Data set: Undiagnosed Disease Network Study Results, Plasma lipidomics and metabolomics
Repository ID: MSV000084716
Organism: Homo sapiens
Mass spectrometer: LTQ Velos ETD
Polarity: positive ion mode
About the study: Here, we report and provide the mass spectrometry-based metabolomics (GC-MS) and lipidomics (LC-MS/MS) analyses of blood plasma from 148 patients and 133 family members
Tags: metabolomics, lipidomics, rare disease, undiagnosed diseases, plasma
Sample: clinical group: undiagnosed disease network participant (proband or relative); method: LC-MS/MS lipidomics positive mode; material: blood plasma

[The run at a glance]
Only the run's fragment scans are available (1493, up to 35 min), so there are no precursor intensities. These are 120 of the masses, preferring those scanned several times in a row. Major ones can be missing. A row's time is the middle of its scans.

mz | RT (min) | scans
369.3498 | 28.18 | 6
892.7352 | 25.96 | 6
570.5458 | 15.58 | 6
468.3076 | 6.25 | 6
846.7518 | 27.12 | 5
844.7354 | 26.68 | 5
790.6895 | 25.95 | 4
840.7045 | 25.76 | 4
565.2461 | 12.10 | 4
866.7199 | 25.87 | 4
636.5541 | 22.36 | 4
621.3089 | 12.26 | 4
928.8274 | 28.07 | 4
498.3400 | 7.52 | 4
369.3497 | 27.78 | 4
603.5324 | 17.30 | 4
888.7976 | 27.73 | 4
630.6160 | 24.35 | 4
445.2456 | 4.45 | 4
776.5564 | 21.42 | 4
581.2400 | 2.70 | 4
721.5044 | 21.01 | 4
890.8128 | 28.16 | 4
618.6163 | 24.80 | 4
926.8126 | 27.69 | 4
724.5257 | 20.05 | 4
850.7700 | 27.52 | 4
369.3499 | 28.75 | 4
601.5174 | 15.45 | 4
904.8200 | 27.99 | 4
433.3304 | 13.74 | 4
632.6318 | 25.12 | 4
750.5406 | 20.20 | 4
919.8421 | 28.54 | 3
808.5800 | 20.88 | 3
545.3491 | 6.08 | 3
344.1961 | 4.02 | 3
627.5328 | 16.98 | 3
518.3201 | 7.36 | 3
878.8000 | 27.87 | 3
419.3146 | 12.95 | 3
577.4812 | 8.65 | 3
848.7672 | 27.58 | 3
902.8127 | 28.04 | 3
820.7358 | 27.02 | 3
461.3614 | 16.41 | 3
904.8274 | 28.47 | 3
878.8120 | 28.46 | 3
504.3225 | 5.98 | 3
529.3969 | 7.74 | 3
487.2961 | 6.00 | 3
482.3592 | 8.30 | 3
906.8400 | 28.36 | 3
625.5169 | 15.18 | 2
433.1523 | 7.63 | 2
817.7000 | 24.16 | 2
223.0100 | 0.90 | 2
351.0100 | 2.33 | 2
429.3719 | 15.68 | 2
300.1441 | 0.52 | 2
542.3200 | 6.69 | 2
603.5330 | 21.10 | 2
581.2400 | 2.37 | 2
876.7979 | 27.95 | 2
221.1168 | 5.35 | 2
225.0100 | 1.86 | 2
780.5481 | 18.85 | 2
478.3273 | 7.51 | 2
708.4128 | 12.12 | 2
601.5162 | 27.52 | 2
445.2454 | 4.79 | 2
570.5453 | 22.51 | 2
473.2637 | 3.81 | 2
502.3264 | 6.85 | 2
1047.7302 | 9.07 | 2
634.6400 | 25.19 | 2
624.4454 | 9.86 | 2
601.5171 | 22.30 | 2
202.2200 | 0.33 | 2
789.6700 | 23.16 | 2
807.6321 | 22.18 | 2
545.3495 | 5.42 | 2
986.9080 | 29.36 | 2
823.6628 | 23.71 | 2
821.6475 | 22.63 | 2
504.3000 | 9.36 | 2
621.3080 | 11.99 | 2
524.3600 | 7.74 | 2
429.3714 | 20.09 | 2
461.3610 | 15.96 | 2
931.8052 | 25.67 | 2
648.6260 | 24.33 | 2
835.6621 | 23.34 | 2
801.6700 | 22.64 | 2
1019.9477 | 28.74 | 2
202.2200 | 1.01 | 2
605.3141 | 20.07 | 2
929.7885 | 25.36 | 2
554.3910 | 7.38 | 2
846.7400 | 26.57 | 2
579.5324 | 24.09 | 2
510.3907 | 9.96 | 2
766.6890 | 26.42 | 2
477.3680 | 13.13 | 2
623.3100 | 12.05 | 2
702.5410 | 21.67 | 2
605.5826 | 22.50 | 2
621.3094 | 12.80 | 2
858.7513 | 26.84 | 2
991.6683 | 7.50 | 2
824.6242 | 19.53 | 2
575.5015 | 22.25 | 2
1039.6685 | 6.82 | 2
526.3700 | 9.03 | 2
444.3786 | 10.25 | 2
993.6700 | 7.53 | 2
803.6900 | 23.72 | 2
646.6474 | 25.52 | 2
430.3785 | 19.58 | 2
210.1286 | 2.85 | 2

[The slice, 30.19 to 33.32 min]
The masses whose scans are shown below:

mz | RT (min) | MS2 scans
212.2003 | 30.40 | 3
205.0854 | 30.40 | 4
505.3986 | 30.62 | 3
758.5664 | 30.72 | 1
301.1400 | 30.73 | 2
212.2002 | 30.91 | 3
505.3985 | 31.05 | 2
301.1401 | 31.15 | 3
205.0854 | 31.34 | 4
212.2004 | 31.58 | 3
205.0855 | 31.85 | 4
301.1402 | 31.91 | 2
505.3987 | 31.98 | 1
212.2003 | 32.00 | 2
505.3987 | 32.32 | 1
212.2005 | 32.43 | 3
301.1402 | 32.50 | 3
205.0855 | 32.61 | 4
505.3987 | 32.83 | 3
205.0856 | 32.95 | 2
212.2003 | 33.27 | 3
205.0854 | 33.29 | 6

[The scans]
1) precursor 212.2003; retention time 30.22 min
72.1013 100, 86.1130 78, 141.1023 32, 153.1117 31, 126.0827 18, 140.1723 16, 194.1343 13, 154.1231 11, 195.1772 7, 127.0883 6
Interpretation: Ion formula probably C13H26NO+. Much of the strong signal is not assigned to this ion.

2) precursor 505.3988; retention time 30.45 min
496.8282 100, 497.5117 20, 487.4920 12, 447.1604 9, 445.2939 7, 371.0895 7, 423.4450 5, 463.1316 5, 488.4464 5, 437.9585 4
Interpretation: Ion formula probably C30H53N2O4+. A better scan would help confirm this. Much of the strong signal is not assigned to this ion.

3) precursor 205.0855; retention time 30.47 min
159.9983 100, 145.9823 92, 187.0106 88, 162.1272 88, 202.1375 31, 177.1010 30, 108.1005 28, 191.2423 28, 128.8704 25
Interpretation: Ion formula probably C12H13O3+. A better scan would help confirm this.

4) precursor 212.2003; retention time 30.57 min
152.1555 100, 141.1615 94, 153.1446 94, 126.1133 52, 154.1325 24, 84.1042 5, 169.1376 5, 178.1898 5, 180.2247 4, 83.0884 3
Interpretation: Ion formula probably C13H26NO+. Much of the strong signal is not assigned to this ion.

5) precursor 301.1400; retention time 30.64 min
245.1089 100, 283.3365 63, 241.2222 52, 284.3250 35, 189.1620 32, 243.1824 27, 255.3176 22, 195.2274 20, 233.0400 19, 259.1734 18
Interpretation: Ion formula probably C16H22NaO4+. A better scan would help confirm this.

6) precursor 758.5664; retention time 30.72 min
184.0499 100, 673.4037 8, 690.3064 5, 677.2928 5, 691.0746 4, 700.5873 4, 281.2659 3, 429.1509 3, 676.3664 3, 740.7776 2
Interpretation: Ion formula probably C42H81NO8P+. (p = 0.84) Class: Glycerophospholipids.

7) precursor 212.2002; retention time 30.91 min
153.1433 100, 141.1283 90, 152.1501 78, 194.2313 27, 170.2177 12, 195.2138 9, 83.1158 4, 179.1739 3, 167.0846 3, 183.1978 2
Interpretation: Ion formula probably C13H26NO+. A better scan would help confirm this. Much of the strong signal is not assigned to this ion.

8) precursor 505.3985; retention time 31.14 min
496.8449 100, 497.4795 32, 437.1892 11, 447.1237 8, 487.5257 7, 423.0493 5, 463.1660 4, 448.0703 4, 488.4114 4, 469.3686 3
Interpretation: Ion formula probably C30H53N2O4+. A better scan would help confirm this. Much of the strong signal is not assigned to this ion.

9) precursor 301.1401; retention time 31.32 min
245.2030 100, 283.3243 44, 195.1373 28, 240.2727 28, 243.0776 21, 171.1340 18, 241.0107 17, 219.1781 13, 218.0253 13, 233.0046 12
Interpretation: Ion formula probably C16H22NaO4+. A better scan would help confirm this.

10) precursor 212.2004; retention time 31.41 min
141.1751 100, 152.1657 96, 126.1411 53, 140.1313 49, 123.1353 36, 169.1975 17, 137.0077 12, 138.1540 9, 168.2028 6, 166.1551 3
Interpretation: Ion formula probably C13H26NO+. Much of the strong signal is not assigned to this ion.

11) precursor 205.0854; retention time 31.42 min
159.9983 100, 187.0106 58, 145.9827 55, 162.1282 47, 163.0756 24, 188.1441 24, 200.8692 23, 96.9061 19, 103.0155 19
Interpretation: Losses from the precursor: C2H2O to 163.0756. Ion formula probably C12H13O3+. A better scan would help confirm this.

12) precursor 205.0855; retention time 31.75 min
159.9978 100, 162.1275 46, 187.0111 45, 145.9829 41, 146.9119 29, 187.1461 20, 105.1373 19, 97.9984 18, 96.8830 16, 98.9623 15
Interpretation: Ion formula probably C12H13O3+. A better scan would help confirm this.

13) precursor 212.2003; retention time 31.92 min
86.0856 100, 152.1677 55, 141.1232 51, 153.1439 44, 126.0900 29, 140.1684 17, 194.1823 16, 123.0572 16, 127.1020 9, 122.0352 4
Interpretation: Ion formula probably C13H26NO+. Much of the strong signal is not assigned to this ion.

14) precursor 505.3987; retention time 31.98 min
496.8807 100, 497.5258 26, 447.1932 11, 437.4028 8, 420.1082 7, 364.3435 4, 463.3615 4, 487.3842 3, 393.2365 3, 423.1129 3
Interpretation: Ion formula probably C30H53N2O4+. A better scan would help confirm this. Much of the strong signal is not assigned to this ion.

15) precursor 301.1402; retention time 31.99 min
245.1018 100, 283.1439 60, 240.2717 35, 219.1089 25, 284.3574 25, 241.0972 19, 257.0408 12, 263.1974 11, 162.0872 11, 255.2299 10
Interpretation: Ion formula probably C16H22NaO4+. A better scan would help confirm this.

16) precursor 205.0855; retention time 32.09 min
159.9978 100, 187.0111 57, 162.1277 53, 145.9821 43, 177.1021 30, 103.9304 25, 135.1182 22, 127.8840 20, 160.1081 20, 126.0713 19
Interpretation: Ion formula probably C12H13O3+. A better scan would help confirm this.

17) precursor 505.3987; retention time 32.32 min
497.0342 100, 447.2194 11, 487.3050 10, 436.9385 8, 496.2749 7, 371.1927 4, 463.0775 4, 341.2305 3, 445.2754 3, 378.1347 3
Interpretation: Ion formula probably C30H53N2O4+. A better scan would help confirm this. Much of the strong signal is not assigned to this ion.

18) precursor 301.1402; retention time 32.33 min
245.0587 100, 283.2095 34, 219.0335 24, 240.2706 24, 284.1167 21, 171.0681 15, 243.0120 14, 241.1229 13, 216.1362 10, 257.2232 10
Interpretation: Ion formula probably C16H22NaO4+. A better scan would help confirm this.

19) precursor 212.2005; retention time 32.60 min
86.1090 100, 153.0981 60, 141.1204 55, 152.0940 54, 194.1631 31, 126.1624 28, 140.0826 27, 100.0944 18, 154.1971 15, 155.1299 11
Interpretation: Ion formula probably C13H26NO+. Much of the strong signal is not assigned to this ion.

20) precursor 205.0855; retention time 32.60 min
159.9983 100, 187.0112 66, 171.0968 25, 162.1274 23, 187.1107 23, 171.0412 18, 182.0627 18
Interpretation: Ion formula probably C12H13O3+. A better scan would help confirm this.

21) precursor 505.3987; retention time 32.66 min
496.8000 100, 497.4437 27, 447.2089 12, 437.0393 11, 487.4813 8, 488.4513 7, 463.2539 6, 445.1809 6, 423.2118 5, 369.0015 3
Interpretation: Ion formula probably C30H53N2O4+. A better scan would help confirm this. Much of the strong signal is not assigned to this ion.

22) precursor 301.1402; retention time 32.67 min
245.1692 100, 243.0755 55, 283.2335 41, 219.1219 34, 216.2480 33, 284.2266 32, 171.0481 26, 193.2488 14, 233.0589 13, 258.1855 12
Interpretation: Ion formula probably C16H22NaO4+. A better scan would help confirm this.

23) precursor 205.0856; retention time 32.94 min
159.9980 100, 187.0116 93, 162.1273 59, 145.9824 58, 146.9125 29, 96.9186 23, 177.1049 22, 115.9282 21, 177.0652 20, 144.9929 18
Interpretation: Ion formula probably C12H13O3+. A better scan would help confirm this.

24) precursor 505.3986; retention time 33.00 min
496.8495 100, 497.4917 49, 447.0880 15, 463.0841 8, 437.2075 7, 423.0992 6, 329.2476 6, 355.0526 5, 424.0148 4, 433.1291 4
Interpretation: Ion formula probably C30H53N2O4+. A better scan would help confirm this. Much of the strong signal is not assigned to this ion.

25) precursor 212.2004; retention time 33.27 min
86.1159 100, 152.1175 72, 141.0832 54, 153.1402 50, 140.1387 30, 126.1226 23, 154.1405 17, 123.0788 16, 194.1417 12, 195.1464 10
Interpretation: Ion formula probably C13H26NO+. A better scan would help confirm this. Much of the strong signal is not assigned to this ion.

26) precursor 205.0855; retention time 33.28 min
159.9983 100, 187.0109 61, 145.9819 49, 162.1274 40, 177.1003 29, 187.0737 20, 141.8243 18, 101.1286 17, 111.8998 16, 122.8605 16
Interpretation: Composition C12H13O3+; not identified further. A better scan would help confirm this.

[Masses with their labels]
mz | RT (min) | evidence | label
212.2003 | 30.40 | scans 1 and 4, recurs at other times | tentatively C13H26NO+ (the spectrum may be mixed) (perhaps background, or a peak's tail)
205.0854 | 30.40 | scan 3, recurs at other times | tentatively C12H13O3+ (perhaps background, or a peak's tail)
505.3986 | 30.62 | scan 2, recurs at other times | tentatively C30H53N2O4+ (the spectrum may be mixed) (perhaps background, or a peak's tail)
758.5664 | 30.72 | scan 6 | tentatively C42H81NO8P+
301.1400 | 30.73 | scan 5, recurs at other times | tentatively C16H22NaO4+ (perhaps background, or a peak's tail)
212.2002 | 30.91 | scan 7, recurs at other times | tentatively C13H26NO+ (the spectrum may be mixed) (perhaps background, or a peak's tail)
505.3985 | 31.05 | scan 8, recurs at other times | tentatively C30H53N2O4+ (the spectrum may be mixed) (perhaps background, or a peak's tail)
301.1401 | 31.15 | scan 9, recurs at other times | tentatively C16H22NaO4+ (perhaps background, or a peak's tail)
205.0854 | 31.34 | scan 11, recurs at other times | tentatively C12H13O3+ (perhaps background, or a peak's tail)
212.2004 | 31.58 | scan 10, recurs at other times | tentatively C13H26NO+ (the spectrum may be mixed) (perhaps background, or a peak's tail)
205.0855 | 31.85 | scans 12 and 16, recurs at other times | tentatively C12H13O3+ (perhaps background, or a peak's tail)
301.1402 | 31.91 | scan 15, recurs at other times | tentatively C16H22NaO4+ (perhaps background, or a peak's tail)
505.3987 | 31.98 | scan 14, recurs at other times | tentatively C30H53N2O4+ (the spectrum may be mixed) (perhaps background, or a peak's tail)
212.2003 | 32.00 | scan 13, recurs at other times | tentatively C13H26NO+ (the spectrum may be mixed) (perhaps background, or a peak's tail)
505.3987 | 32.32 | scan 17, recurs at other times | tentatively C30H53N2O4+ (the spectrum may be mixed) (perhaps background, or a peak's tail)
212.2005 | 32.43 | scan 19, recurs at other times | tentatively C13H26NO+ (the spectrum may be mixed) (perhaps background, or a peak's tail)
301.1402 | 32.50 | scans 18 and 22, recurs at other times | tentatively C16H22NaO4+ (perhaps background, or a peak's tail)
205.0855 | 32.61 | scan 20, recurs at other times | tentatively C12H13O3+ (perhaps background, or a peak's tail)
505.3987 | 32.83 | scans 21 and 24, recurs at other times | tentatively C30H53N2O4+ (the spectrum may be mixed) (perhaps background, or a peak's tail)
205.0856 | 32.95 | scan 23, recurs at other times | tentatively C12H13O3+ (perhaps background, or a peak's tail)
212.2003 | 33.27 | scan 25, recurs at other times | tentatively C13H26NO+ (the spectrum may be mixed) (perhaps background, or a peak's tail)
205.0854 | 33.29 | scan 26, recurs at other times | probably C12H13O3+ (perhaps background, or a peak's tail)